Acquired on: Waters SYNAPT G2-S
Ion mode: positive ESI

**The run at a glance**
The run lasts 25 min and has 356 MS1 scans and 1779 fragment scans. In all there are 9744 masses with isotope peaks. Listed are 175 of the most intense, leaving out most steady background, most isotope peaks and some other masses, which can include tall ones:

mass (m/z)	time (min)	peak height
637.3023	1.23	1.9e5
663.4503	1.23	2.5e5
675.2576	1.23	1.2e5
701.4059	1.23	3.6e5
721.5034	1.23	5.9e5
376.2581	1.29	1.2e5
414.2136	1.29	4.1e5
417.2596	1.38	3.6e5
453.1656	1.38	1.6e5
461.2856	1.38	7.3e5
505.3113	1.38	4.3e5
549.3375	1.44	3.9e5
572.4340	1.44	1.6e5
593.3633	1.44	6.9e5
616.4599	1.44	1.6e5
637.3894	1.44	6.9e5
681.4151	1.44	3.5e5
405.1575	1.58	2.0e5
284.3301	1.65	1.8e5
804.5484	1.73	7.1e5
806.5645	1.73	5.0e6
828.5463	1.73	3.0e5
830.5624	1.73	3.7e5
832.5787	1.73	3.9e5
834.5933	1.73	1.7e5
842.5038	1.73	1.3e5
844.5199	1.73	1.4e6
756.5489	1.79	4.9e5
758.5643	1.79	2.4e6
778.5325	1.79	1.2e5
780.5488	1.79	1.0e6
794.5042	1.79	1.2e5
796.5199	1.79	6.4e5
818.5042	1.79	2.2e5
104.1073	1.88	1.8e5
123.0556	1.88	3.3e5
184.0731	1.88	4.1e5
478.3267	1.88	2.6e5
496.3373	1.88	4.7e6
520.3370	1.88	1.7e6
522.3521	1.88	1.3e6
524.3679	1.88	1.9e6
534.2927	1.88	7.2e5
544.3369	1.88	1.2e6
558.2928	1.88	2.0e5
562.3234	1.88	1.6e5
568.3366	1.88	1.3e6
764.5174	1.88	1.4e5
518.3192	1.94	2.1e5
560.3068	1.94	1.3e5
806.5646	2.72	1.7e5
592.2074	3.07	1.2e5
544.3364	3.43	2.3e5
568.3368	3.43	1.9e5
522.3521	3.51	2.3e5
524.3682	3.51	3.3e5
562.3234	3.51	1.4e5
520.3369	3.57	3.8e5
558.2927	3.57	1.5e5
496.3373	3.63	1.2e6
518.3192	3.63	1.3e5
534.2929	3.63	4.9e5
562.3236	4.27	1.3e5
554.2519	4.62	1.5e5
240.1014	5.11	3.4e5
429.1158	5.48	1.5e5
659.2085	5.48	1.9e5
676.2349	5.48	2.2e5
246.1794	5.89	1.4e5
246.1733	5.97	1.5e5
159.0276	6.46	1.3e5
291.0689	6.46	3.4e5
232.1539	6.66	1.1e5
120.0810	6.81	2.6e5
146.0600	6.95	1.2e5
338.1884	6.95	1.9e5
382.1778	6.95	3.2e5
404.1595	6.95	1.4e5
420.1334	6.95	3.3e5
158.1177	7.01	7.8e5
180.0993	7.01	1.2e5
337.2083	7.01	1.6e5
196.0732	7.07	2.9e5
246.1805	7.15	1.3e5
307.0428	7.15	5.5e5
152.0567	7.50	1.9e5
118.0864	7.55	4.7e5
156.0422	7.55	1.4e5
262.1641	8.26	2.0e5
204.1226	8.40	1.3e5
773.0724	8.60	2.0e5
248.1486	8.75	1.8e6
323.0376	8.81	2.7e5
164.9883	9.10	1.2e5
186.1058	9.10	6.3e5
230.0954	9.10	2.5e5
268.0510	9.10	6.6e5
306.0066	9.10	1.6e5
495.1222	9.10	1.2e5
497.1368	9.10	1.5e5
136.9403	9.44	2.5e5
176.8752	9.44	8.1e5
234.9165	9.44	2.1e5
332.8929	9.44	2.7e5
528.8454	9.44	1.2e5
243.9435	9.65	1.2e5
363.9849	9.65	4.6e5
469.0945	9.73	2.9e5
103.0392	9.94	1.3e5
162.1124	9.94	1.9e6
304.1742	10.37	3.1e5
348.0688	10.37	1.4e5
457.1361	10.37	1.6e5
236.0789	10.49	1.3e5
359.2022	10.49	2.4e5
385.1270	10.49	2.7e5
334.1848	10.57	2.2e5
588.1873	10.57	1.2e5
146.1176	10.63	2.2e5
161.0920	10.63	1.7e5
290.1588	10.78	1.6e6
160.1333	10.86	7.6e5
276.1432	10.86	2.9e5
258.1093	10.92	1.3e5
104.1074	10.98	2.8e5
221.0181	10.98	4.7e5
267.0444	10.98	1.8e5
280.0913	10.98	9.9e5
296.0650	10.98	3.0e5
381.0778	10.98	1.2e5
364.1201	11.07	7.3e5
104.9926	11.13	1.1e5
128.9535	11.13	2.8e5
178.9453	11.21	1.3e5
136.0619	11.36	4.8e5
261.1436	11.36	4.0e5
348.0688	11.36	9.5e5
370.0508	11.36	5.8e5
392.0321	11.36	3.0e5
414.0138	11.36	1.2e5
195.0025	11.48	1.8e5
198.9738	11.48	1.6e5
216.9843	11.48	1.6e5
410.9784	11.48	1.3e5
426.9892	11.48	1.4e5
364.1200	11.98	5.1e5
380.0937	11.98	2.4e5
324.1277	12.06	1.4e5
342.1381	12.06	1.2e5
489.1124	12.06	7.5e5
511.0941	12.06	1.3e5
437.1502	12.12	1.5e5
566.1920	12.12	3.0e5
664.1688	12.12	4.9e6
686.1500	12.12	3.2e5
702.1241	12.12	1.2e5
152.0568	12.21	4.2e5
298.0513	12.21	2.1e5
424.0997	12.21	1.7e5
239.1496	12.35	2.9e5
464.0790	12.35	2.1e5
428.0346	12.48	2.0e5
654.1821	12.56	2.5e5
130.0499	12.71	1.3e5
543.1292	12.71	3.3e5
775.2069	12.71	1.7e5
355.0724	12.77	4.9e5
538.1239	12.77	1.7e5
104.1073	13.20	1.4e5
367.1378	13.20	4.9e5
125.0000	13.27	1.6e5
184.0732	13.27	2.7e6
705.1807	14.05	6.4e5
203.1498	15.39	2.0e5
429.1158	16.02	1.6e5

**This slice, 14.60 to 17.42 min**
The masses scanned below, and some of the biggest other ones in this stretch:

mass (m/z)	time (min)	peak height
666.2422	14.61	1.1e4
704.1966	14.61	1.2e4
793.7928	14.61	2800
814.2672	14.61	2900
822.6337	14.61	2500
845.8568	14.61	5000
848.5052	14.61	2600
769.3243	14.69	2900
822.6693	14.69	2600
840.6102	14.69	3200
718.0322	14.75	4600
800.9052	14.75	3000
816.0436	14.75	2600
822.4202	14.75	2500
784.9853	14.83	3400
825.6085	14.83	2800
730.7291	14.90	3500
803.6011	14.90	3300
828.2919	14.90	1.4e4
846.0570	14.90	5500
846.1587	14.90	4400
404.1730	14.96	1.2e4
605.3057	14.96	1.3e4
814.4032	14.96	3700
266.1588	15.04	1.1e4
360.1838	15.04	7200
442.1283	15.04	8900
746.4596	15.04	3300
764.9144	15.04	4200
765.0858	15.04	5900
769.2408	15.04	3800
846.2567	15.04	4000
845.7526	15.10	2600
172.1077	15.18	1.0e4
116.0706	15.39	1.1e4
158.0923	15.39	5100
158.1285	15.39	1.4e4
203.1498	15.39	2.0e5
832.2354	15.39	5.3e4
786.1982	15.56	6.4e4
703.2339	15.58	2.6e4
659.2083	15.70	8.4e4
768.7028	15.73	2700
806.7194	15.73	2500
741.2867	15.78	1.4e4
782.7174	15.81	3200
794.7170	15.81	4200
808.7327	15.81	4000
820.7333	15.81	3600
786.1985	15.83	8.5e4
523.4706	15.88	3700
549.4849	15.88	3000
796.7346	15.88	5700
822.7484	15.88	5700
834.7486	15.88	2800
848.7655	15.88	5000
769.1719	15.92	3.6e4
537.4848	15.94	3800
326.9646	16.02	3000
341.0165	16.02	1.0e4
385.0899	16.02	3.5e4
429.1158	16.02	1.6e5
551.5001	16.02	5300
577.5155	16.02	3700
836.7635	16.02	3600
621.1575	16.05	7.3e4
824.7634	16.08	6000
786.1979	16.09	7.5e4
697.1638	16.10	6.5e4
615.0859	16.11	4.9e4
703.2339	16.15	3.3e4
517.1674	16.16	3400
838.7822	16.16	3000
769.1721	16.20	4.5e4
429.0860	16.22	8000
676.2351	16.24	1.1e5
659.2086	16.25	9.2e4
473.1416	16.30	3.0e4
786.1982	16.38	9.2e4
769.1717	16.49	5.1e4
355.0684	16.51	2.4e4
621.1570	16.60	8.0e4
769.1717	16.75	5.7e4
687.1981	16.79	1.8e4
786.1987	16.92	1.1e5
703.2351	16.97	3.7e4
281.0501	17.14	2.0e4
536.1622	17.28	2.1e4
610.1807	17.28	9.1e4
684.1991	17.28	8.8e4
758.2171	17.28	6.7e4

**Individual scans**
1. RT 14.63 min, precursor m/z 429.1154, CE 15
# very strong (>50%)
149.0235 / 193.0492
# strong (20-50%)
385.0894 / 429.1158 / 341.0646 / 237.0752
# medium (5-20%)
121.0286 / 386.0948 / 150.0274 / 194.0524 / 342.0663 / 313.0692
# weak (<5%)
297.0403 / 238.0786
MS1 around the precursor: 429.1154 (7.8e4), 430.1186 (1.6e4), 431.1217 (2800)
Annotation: Ion C22H21O9+, likely [M+H]+ of C22H20O9; structure open. Estimated probability 0.95.
Peaks:
121.0286 C7H5O2+
237.0752 C12H13O5+
297.0403 C16H9O6+
429.1158 C22H21O9+ (precursor)

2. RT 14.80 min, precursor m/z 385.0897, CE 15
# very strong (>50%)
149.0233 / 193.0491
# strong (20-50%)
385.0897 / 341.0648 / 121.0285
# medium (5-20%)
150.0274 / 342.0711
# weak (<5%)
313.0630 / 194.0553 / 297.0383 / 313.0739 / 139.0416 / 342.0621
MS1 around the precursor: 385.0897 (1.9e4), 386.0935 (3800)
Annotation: The ion is C20H17O8+. Estimated probability 0.94.
Peaks:
121.0285 C7H5O2+
385.0897 C20H17O8+ (precursor)

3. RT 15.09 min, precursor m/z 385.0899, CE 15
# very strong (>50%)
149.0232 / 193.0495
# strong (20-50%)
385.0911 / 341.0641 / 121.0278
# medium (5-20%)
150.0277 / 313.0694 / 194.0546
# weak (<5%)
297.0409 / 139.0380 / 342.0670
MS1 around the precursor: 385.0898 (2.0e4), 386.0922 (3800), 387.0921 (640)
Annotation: The ion is C20H17O8+. Estimated probability 0.94.
Peaks:
121.0278 C7H5O2+
385.0911 C20H17O8+ (precursor)

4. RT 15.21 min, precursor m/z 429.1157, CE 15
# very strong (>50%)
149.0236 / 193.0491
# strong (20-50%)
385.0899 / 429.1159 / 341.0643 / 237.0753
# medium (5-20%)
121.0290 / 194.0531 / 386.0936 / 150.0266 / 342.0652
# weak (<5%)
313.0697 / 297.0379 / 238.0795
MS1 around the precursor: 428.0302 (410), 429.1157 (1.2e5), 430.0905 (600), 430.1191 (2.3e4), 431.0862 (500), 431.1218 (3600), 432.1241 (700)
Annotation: Ion C22H21O9+, likely [M+H]+ of C22H20O9; structure open. Estimated probability 0.95.
Peaks:
121.0290 C7H5O2+
237.0753 C12H13O5+
429.1159 C22H21O9+ (precursor)

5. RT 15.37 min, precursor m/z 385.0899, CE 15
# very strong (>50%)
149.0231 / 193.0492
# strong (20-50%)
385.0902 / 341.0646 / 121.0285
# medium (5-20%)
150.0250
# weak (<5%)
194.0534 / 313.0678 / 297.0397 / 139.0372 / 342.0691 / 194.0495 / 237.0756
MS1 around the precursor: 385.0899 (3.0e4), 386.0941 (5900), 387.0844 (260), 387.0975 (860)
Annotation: The ion is C20H17O8+. Estimated probability 0.94.
Peaks:
121.0285 C7H5O2+
385.0902 C20H17O8+ (precursor)

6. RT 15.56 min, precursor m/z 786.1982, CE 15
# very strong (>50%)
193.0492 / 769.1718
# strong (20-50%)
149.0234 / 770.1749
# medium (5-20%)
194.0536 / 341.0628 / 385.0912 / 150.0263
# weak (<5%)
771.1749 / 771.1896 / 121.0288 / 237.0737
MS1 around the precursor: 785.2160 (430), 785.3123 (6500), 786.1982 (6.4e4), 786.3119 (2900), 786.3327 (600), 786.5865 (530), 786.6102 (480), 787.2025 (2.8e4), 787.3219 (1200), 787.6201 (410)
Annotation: Ion formula probably C40H36NO16+. Estimated probability 0.84.
Peaks:
385.0912 C20H17O8+

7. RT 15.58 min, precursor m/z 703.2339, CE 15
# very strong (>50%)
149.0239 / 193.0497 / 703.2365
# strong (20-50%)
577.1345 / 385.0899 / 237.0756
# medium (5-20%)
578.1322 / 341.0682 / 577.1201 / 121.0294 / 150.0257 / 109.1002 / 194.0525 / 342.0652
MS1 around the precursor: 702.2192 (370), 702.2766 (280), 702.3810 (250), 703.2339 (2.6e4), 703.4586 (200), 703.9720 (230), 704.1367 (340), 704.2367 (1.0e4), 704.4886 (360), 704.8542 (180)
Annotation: No confident formula. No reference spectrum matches.

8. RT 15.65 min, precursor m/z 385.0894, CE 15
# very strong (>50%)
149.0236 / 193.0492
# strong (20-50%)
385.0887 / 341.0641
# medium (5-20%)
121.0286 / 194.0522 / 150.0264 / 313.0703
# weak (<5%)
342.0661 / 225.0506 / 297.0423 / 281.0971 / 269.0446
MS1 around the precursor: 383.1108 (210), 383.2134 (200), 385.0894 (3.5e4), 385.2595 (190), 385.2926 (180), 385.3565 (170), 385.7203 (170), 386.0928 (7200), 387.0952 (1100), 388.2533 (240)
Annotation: The ion is C20H17O8+. Estimated probability 0.94.
Peaks:
121.0286 C7H5O2+
313.0703 C17H13O6+ loss of C3H4O2
385.0887 C20H17O8+ (precursor)

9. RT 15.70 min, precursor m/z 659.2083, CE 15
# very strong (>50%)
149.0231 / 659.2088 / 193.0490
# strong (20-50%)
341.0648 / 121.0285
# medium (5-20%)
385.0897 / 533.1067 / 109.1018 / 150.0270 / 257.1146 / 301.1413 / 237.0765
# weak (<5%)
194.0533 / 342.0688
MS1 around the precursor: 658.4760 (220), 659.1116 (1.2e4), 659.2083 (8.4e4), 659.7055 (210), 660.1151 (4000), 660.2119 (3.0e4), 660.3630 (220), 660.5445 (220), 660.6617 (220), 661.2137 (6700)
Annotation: Fragments with one fitting formula: 109.1018 C8H13+. No confident formula. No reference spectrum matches.

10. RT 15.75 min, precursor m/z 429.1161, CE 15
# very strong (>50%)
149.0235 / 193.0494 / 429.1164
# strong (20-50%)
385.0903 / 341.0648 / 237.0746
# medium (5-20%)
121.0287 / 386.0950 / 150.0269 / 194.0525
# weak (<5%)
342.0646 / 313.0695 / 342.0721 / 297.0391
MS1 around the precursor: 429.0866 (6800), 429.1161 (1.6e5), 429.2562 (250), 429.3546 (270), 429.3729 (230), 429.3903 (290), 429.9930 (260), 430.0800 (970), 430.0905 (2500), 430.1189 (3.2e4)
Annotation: Ion C22H21O9+, likely [M+H]+ of C22H20O9; structure open. Estimated probability 0.95. Likely class: Carboxylic acids and derivatives.
Peaks:
121.0287 C7H5O2+
429.1164 C22H21O9+ (precursor)

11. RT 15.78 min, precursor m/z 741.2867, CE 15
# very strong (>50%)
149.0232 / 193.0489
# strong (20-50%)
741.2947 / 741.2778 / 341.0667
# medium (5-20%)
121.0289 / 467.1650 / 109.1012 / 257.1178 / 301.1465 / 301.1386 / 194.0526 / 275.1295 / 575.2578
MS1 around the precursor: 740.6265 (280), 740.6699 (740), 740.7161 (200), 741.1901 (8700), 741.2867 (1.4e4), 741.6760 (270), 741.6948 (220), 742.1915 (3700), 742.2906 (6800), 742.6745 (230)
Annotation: Fragments with one fitting formula: 109.1012 C8H13+. No confident formula. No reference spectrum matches.

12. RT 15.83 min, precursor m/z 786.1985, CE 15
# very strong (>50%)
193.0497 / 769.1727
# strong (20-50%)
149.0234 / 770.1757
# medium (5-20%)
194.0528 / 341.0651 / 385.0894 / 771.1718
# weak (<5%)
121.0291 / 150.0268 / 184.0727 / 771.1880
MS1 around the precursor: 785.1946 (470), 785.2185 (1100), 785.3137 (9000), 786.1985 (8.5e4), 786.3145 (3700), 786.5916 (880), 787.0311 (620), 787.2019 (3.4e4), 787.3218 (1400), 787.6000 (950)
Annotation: [M+NH4]+ of C40H32O16; best candidate, uncertain: O=C1OCCOC(=O)c2ccc(cc2)C(=O)OCCOC(=O)c2ccc(cc2)C(=O)OCCOC(=O)c2ccc(cc2)C(=O)OCCOC(=O)c2ccc1cc2. Estimated probability 0.53.
Peaks:
341.0651 C18H13O7+
Chance of each structure for C40H32O16 [M+NH4]+:
O=C1OCCOC(=O)c2ccc(cc2)C(=O)OCCOC(=O)c2ccc(cc2)C(=O)OCCOC(=O)c2ccc(cc2)C(=O)OCCOC(=O)c2ccc1cc2 0.53
something else 0.47

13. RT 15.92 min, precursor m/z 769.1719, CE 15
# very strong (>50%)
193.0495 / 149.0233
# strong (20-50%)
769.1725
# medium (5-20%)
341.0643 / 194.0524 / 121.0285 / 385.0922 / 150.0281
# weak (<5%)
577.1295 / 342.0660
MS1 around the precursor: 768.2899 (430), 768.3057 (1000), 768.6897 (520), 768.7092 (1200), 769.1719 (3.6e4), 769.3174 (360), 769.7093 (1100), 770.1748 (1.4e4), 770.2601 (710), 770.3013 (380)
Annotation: [M+H]+ of C40H32O16; best candidate, uncertain: O=C1OCCOC(=O)c2ccc(cc2)C(=O)OCCOC(=O)c2ccc(cc2)C(=O)OCCOC(=O)c2ccc(cc2)C(=O)OCCOC(=O)c2ccc1cc2. Estimated probability 0.54.
Peaks:
121.0285 C7H5O2+
385.0922 C20H17O8+
769.1725 C40H33O16+ (precursor)
Chance of each structure for C40H32O16 [M+H]+:
O=C1OCCOC(=O)c2ccc(cc2)C(=O)OCCOC(=O)c2ccc(cc2)C(=O)OCCOC(=O)c2ccc(cc2)C(=O)OCCOC(=O)c2ccc1cc2 0.54
something else 0.46

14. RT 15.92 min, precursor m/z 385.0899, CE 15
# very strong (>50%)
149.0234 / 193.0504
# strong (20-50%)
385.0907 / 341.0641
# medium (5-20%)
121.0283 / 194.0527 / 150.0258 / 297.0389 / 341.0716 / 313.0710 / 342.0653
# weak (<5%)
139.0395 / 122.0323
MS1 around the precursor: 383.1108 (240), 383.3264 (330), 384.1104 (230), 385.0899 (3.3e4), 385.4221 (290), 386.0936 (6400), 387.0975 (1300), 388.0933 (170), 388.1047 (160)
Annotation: The ion is C20H17O8+. Estimated probability 0.94.
Peaks:
121.0283 C7H5O2+
297.0389 C16H9O6+ loss of C4H8O2
313.0710 C17H13O6+ loss of C3H4O2
385.0907 C20H17O8+ (precursor)

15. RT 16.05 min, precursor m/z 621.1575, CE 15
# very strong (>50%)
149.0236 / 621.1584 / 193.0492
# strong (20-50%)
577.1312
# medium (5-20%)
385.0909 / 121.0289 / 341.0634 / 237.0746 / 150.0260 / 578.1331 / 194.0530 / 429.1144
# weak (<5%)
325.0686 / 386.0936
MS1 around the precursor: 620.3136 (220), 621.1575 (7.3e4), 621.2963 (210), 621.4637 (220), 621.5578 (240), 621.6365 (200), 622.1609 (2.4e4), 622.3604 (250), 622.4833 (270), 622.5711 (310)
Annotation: [M+H]+ of C32H28O13; best candidate, uncertain: O=C1OCCOCCOC(=O)c2ccc(cc2)C(=O)OCCOC(=O)c2ccc(cc2)C(=O)OCCOC(=O)c2ccc1cc2. Estimated probability 0.57.
Peaks:
121.0289 C7H5O2+
621.1584 C32H29O13+ (precursor)
Chance of each structure for C32H28O13 [M+H]+:
O=C1OCCOCCOC(=O)c2ccc(cc2)C(=O)OCCOC(=O)c2ccc(cc2)C(=O)OCCOC(=O)c2ccc1cc2 0.57
something else 0.43

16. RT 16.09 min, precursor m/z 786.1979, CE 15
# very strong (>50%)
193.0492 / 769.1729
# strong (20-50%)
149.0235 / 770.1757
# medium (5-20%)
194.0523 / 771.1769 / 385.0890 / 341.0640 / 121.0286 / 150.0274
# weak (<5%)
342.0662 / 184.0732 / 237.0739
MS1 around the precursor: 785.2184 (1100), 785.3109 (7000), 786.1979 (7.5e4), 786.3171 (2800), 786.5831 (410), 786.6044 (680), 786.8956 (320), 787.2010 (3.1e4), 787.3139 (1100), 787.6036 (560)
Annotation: [M+NH4]+ of C40H32O16; best candidate, uncertain: O=C1OCCOC(=O)c2ccc(cc2)C(=O)OCCOC(=O)c2ccc(cc2)C(=O)OCCOC(=O)c2ccc(cc2)C(=O)OCCOC(=O)c2ccc1cc2. Estimated probability 0.53.
Peaks:
121.0286 C7H5O2+
Chance of each structure for C40H32O16 [M+NH4]+:
O=C1OCCOC(=O)c2ccc(cc2)C(=O)OCCOC(=O)c2ccc(cc2)C(=O)OCCOC(=O)c2ccc(cc2)C(=O)OCCOC(=O)c2ccc1cc2 0.53
something else 0.47

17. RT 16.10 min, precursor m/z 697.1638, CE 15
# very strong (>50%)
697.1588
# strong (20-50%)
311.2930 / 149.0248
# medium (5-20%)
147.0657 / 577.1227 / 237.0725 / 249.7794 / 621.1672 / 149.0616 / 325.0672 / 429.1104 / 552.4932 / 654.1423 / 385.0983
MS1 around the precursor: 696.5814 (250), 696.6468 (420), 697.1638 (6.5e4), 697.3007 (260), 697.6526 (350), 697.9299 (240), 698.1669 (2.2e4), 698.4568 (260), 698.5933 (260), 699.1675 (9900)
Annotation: Fragments with one fitting formula: 147.0657 C6H11O4+. No confident formula. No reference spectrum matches.

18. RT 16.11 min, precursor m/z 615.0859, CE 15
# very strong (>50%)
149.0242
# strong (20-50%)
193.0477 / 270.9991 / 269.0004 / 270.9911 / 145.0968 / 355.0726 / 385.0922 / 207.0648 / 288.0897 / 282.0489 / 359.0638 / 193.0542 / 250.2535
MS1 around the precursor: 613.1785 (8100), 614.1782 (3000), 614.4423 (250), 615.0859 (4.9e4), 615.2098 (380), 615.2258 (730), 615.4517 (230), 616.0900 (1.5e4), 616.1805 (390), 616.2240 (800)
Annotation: No confident formula. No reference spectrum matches.

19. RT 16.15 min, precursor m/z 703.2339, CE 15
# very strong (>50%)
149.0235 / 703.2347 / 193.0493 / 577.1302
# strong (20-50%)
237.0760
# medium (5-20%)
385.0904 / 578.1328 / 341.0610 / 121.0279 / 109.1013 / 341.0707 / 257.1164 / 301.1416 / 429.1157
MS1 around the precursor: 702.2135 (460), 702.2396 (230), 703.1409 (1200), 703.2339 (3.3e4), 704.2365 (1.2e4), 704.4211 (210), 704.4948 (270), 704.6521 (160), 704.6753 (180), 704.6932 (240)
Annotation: Fragments with one fitting formula: 109.1013 C8H13+. No confident formula. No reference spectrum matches.

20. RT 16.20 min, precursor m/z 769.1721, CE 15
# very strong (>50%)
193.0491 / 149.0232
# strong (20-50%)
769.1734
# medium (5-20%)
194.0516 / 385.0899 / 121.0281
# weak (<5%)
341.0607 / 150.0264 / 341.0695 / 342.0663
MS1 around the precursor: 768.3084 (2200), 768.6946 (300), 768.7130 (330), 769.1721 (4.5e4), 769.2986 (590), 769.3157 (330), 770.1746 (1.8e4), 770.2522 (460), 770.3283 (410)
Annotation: [M+H]+ of C40H32O16; best candidate, uncertain: O=C1OCCOC(=O)c2ccc(cc2)C(=O)OCCOC(=O)c2ccc(cc2)C(=O)OCCOC(=O)c2ccc(cc2)C(=O)OCCOC(=O)c2ccc1cc2. Estimated probability 0.54.
Peaks:
121.0281 C7H5O2+
769.1734 C40H33O16+ (precursor)
Chance of each structure for C40H32O16 [M+H]+:
O=C1OCCOC(=O)c2ccc(cc2)C(=O)OCCOC(=O)c2ccc(cc2)C(=O)OCCOC(=O)c2ccc(cc2)C(=O)OCCOC(=O)c2ccc1cc2 0.54
something else 0.46

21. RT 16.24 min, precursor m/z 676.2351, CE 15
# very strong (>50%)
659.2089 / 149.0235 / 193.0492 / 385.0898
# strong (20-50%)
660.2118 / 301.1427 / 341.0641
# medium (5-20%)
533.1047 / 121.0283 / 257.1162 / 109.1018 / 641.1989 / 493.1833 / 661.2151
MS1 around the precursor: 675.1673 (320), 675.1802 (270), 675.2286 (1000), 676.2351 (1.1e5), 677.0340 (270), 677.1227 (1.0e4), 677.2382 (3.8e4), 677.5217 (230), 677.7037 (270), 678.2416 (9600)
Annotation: Fragments with one fitting formula: 121.0283 C7H5O2+, 109.1018 C8H13+. No confident formula. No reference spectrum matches.

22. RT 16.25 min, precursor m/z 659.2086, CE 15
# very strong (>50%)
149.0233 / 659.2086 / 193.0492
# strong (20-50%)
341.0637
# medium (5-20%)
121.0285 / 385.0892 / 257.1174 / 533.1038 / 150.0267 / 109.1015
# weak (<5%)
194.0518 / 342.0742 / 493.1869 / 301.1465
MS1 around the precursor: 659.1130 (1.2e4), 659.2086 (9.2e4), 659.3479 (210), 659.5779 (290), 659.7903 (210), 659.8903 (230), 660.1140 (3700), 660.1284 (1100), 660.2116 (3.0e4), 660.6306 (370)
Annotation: Fragments with one fitting formula: 109.1015 C8H13+. No confident formula. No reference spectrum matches.

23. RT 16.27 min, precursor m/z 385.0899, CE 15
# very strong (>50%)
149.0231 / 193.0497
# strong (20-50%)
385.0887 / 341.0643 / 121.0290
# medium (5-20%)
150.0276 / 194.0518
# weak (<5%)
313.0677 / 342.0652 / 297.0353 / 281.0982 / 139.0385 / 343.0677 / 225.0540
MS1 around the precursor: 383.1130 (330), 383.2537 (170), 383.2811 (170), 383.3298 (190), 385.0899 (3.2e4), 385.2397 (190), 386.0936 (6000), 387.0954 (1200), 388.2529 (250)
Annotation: The ion is C20H17O8+. Estimated probability 0.94.
Peaks:
121.0290 C7H5O2+
385.0887 C20H17O8+ (precursor)

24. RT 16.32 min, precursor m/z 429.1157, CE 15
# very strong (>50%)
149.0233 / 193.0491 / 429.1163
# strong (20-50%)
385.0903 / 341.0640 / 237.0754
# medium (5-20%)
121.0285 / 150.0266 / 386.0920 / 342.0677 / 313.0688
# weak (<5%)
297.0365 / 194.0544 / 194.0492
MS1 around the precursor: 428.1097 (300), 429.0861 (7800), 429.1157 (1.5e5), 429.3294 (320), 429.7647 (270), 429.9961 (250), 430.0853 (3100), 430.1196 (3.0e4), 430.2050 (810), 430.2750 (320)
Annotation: No confident formula. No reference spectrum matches.

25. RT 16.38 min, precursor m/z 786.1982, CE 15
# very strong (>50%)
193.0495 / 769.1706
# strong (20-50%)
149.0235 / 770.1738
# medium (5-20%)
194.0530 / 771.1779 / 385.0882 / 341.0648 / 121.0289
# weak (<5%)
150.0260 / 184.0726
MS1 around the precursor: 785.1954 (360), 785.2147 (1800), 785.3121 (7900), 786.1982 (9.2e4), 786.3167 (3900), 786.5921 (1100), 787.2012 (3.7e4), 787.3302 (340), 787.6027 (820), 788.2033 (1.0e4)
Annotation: Ion formula probably C40H36NO16+. Estimated probability 0.84.
Peaks:
121.0289 C7H5O2+

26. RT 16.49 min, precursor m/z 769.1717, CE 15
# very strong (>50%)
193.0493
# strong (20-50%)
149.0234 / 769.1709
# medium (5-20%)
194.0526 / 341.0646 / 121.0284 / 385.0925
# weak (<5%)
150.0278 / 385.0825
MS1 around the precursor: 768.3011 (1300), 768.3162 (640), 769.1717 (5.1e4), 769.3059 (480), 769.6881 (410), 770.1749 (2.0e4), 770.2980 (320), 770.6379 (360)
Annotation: [M+H]+ of C40H32O16; best candidate, uncertain: O=C1OCCOC(=O)c2ccc(cc2)C(=O)OCCOC(=O)c2ccc(cc2)C(=O)OCCOC(=O)c2ccc(cc2)C(=O)OCCOC(=O)c2ccc1cc2. Estimated probability 0.54.
Peaks:
121.0284 C7H5O2+
385.0925 C20H17O8+
769.1709 C40H33O16+ (precursor)
Chance of each structure for C40H32O16 [M+H]+:
O=C1OCCOC(=O)c2ccc(cc2)C(=O)OCCOC(=O)c2ccc(cc2)C(=O)OCCOC(=O)c2ccc(cc2)C(=O)OCCOC(=O)c2ccc1cc2 0.54
something else 0.46

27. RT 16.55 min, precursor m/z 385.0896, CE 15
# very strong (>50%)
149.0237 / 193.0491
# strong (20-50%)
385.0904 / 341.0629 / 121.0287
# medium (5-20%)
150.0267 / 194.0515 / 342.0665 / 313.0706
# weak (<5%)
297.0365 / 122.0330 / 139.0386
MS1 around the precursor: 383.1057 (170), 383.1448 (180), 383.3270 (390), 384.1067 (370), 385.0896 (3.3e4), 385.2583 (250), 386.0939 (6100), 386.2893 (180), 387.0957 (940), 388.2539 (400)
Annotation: The ion is C20H17O8+. Estimated probability 0.94.
Peaks:
121.0287 C7H5O2+
313.0706 C17H13O6+ loss of C3H4O2
385.0904 C20H17O8+ (precursor)

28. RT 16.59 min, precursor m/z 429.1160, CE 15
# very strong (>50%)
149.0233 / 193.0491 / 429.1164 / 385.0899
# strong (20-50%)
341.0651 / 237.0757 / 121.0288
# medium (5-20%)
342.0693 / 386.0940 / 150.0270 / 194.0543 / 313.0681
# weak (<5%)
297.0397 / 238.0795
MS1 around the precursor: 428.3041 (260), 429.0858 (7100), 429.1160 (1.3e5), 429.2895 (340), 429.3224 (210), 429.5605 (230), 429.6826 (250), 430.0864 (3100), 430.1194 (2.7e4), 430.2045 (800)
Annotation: Ion C22H21O9+, likely [M+H]+ of C22H20O9; structure open. Estimated probability 0.95.
Peaks:
121.0288 C7H5O2+
237.0757 C12H13O5+
297.0397 C16H9O6+
341.0651 C18H13O7+ loss of C4H8O2
429.1164 C22H21O9+ (precursor)

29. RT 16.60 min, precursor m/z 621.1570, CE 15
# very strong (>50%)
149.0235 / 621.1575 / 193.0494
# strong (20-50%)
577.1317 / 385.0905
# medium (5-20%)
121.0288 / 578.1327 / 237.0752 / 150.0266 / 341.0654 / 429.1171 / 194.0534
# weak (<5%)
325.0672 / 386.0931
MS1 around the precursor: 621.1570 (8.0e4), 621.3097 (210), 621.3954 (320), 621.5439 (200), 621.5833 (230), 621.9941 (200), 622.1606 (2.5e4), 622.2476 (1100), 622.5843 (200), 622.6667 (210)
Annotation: [M+H]+ of C32H28O13; best candidate, uncertain: O=C1OCCOCCOC(=O)c2ccc(cc2)C(=O)OCCOC(=O)c2ccc(cc2)C(=O)OCCOC(=O)c2ccc1cc2. Estimated probability 0.57.
Peaks:
121.0288 C7H5O2+
237.0752 C12H13O5+
341.0654 C18H13O7+
621.1575 C32H29O13+ (precursor)
Chance of each structure for C32H28O13 [M+H]+:
O=C1OCCOCCOC(=O)c2ccc(cc2)C(=O)OCCOC(=O)c2ccc(cc2)C(=O)OCCOC(=O)c2ccc1cc2 0.57
something else 0.43

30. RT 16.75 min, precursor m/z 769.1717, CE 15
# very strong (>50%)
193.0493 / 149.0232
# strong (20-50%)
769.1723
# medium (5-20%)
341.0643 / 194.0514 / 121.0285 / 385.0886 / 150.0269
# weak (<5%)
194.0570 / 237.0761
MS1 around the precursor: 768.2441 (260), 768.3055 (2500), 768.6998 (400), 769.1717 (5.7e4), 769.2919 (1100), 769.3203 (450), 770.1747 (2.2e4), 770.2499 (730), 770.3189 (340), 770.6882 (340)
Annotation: [M+H]+ of C40H32O16; best candidate, uncertain: O=C1OCCOC(=O)c2ccc(cc2)C(=O)OCCOC(=O)c2ccc(cc2)C(=O)OCCOC(=O)c2ccc(cc2)C(=O)OCCOC(=O)c2ccc1cc2. Estimated probability 0.54.
Peaks:
121.0285 C7H5O2+
769.1723 C40H33O16+ (precursor)
Chance of each structure for C40H32O16 [M+H]+:
O=C1OCCOC(=O)c2ccc(cc2)C(=O)OCCOC(=O)c2ccc(cc2)C(=O)OCCOC(=O)c2ccc(cc2)C(=O)OCCOC(=O)c2ccc1cc2 0.54
something else 0.46

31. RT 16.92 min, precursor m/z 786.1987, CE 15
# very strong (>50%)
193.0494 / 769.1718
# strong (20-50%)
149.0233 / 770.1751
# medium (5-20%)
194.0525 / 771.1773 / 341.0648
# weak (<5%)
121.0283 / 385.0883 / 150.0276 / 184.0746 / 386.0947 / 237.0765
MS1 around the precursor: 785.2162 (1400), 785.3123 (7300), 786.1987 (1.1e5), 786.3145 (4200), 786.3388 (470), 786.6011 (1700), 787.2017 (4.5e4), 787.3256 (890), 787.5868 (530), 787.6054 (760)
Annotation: Ion formula probably C40H36NO16+. Estimated probability 0.84.
Peaks:
121.0283 C7H5O2+

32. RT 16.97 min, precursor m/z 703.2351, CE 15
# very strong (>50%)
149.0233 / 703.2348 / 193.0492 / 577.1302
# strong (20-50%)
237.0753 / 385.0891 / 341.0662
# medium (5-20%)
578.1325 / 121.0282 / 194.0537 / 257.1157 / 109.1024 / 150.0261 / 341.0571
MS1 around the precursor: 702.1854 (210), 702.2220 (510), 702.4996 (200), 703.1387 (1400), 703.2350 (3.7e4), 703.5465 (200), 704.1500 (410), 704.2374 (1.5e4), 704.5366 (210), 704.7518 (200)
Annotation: Fragments with one fitting formula: 121.0282 C7H5O2+. No confident formula. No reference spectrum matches.

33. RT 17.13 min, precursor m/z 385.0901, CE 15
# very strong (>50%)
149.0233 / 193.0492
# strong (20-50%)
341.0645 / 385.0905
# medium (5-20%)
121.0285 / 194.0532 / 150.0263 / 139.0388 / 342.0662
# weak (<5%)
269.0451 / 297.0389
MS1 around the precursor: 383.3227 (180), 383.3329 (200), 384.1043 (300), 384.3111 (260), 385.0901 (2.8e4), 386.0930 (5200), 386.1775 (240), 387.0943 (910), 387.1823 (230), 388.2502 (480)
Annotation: The ion is C20H17O8+. Estimated probability 0.94.
Peaks:
121.0285 C7H5O2+
139.0388 C7H7O3+
385.0905 C20H17O8+ (precursor)

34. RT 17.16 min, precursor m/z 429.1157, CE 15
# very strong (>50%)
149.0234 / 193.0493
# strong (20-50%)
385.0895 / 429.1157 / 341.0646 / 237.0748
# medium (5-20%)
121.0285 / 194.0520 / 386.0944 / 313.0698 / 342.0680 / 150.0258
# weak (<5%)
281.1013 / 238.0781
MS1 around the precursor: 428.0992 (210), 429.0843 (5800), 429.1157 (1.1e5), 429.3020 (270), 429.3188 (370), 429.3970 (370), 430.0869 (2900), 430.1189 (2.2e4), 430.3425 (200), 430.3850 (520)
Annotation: Ion C22H21O9+, likely [M+H]+ of C22H20O9; structure open. Estimated probability 0.95.
Peaks:
121.0285 C7H5O2+
429.1157 C22H21O9+ (precursor)

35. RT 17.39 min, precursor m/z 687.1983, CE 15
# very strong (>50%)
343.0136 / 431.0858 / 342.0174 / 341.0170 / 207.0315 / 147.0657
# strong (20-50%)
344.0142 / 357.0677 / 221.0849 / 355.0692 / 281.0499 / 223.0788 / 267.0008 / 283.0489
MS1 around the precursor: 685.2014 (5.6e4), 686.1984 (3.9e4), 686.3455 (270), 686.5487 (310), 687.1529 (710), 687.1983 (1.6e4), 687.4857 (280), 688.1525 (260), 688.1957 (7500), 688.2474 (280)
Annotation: Fragments with one fitting formula: 147.0657 C6H11O4+. No confident formula. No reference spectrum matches.

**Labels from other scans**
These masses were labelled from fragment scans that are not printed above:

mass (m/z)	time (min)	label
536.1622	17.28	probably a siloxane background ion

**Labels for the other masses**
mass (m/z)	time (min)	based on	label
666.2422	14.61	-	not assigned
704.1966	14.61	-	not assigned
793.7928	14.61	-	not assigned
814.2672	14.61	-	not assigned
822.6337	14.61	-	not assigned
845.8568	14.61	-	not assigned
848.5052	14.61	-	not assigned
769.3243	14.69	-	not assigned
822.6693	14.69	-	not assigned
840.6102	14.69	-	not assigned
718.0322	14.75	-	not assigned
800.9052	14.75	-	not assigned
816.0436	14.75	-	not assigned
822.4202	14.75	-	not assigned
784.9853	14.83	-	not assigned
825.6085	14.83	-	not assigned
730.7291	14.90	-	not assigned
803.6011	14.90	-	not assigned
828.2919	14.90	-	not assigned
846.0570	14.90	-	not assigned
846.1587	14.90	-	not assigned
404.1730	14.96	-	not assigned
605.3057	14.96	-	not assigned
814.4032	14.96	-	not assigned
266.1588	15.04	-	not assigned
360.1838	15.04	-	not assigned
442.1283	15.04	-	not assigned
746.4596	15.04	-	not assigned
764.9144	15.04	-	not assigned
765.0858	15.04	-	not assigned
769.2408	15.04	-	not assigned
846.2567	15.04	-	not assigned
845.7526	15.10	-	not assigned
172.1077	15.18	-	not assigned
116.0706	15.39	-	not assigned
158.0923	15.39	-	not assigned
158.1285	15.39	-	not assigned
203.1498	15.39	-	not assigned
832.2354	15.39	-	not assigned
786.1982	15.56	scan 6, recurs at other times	tentatively C40H36NO16+ (perhaps background, or a peak's tail)
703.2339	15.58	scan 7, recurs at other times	not assigned (perhaps background, or a peak's tail)
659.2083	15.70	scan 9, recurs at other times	not assigned (perhaps background, or a peak's tail)
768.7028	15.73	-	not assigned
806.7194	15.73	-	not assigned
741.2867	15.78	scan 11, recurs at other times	not assigned (perhaps background, or a peak's tail)
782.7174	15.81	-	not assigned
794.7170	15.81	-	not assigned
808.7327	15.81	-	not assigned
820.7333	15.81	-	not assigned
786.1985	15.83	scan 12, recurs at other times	tentatively O=C1OCCOC(=O)c2ccc(cc2)C(=O)OCCOC(=O)c2ccc(cc2)C(=O)OCCOC(=O)c2ccc(cc2)C(=O)OCCOC(=O)c2ccc1cc2, C40H32O16 [M+NH4]+, usually a lab contaminant (perhaps background, or a peak's tail)
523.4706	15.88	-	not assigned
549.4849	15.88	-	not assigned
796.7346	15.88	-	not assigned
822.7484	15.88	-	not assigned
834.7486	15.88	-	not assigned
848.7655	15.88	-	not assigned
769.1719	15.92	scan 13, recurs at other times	tentatively O=C1OCCOC(=O)c2ccc(cc2)C(=O)OCCOC(=O)c2ccc(cc2)C(=O)OCCOC(=O)c2ccc(cc2)C(=O)OCCOC(=O)c2ccc1cc2, C40H32O16 [M+H]+, usually a lab contaminant (perhaps background, or a peak's tail)
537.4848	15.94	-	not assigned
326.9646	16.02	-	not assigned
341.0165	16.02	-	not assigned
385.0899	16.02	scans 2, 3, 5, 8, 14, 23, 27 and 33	C20H17O8+
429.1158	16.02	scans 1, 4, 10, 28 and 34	probably C22H20O9 [M+H]+
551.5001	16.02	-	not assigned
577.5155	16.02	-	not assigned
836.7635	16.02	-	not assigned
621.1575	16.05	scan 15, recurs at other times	tentatively O=C1OCCOCCOC(=O)c2ccc(cc2)C(=O)OCCOC(=O)c2ccc(cc2)C(=O)OCCOC(=O)c2ccc1cc2, C32H28O13 [M+H]+, usually a lab contaminant (perhaps background, or a peak's tail)
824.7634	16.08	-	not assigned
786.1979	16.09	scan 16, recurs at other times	tentatively O=C1OCCOC(=O)c2ccc(cc2)C(=O)OCCOC(=O)c2ccc(cc2)C(=O)OCCOC(=O)c2ccc(cc2)C(=O)OCCOC(=O)c2ccc1cc2, C40H32O16 [M+NH4]+, usually a lab contaminant (perhaps background, or a peak's tail)
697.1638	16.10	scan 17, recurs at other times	not assigned (perhaps background, or a peak's tail)
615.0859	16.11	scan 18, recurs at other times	not assigned (perhaps background, or a peak's tail)
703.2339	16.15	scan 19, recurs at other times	not assigned (perhaps background, or a peak's tail)
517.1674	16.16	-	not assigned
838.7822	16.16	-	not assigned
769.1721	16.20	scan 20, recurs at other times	tentatively O=C1OCCOC(=O)c2ccc(cc2)C(=O)OCCOC(=O)c2ccc(cc2)C(=O)OCCOC(=O)c2ccc(cc2)C(=O)OCCOC(=O)c2ccc1cc2, C40H32O16 [M+H]+, usually a lab contaminant (perhaps background, or a peak's tail)
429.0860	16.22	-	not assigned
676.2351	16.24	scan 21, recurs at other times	not assigned (perhaps background, or a peak's tail)
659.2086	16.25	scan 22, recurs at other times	not assigned (perhaps background, or a peak's tail)
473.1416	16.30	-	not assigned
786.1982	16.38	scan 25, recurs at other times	tentatively C40H36NO16+ (perhaps background, or a peak's tail)
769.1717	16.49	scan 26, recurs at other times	tentatively O=C1OCCOC(=O)c2ccc(cc2)C(=O)OCCOC(=O)c2ccc(cc2)C(=O)OCCOC(=O)c2ccc(cc2)C(=O)OCCOC(=O)c2ccc1cc2, C40H32O16 [M+H]+, usually a lab contaminant (perhaps background, or a peak's tail)
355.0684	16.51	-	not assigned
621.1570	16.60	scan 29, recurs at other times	tentatively O=C1OCCOCCOC(=O)c2ccc(cc2)C(=O)OCCOC(=O)c2ccc(cc2)C(=O)OCCOC(=O)c2ccc1cc2, C32H28O13 [M+H]+, usually a lab contaminant (perhaps background, or a peak's tail)
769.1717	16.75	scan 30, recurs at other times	tentatively O=C1OCCOC(=O)c2ccc(cc2)C(=O)OCCOC(=O)c2ccc(cc2)C(=O)OCCOC(=O)c2ccc(cc2)C(=O)OCCOC(=O)c2ccc1cc2, C40H32O16 [M+H]+, usually a lab contaminant (perhaps background, or a peak's tail)
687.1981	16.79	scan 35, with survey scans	probably an isotope peak of 684.1991
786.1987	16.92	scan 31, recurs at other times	tentatively C40H36NO16+ (perhaps background, or a peak's tail)
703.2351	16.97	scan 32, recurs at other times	not assigned (perhaps background, or a peak's tail)
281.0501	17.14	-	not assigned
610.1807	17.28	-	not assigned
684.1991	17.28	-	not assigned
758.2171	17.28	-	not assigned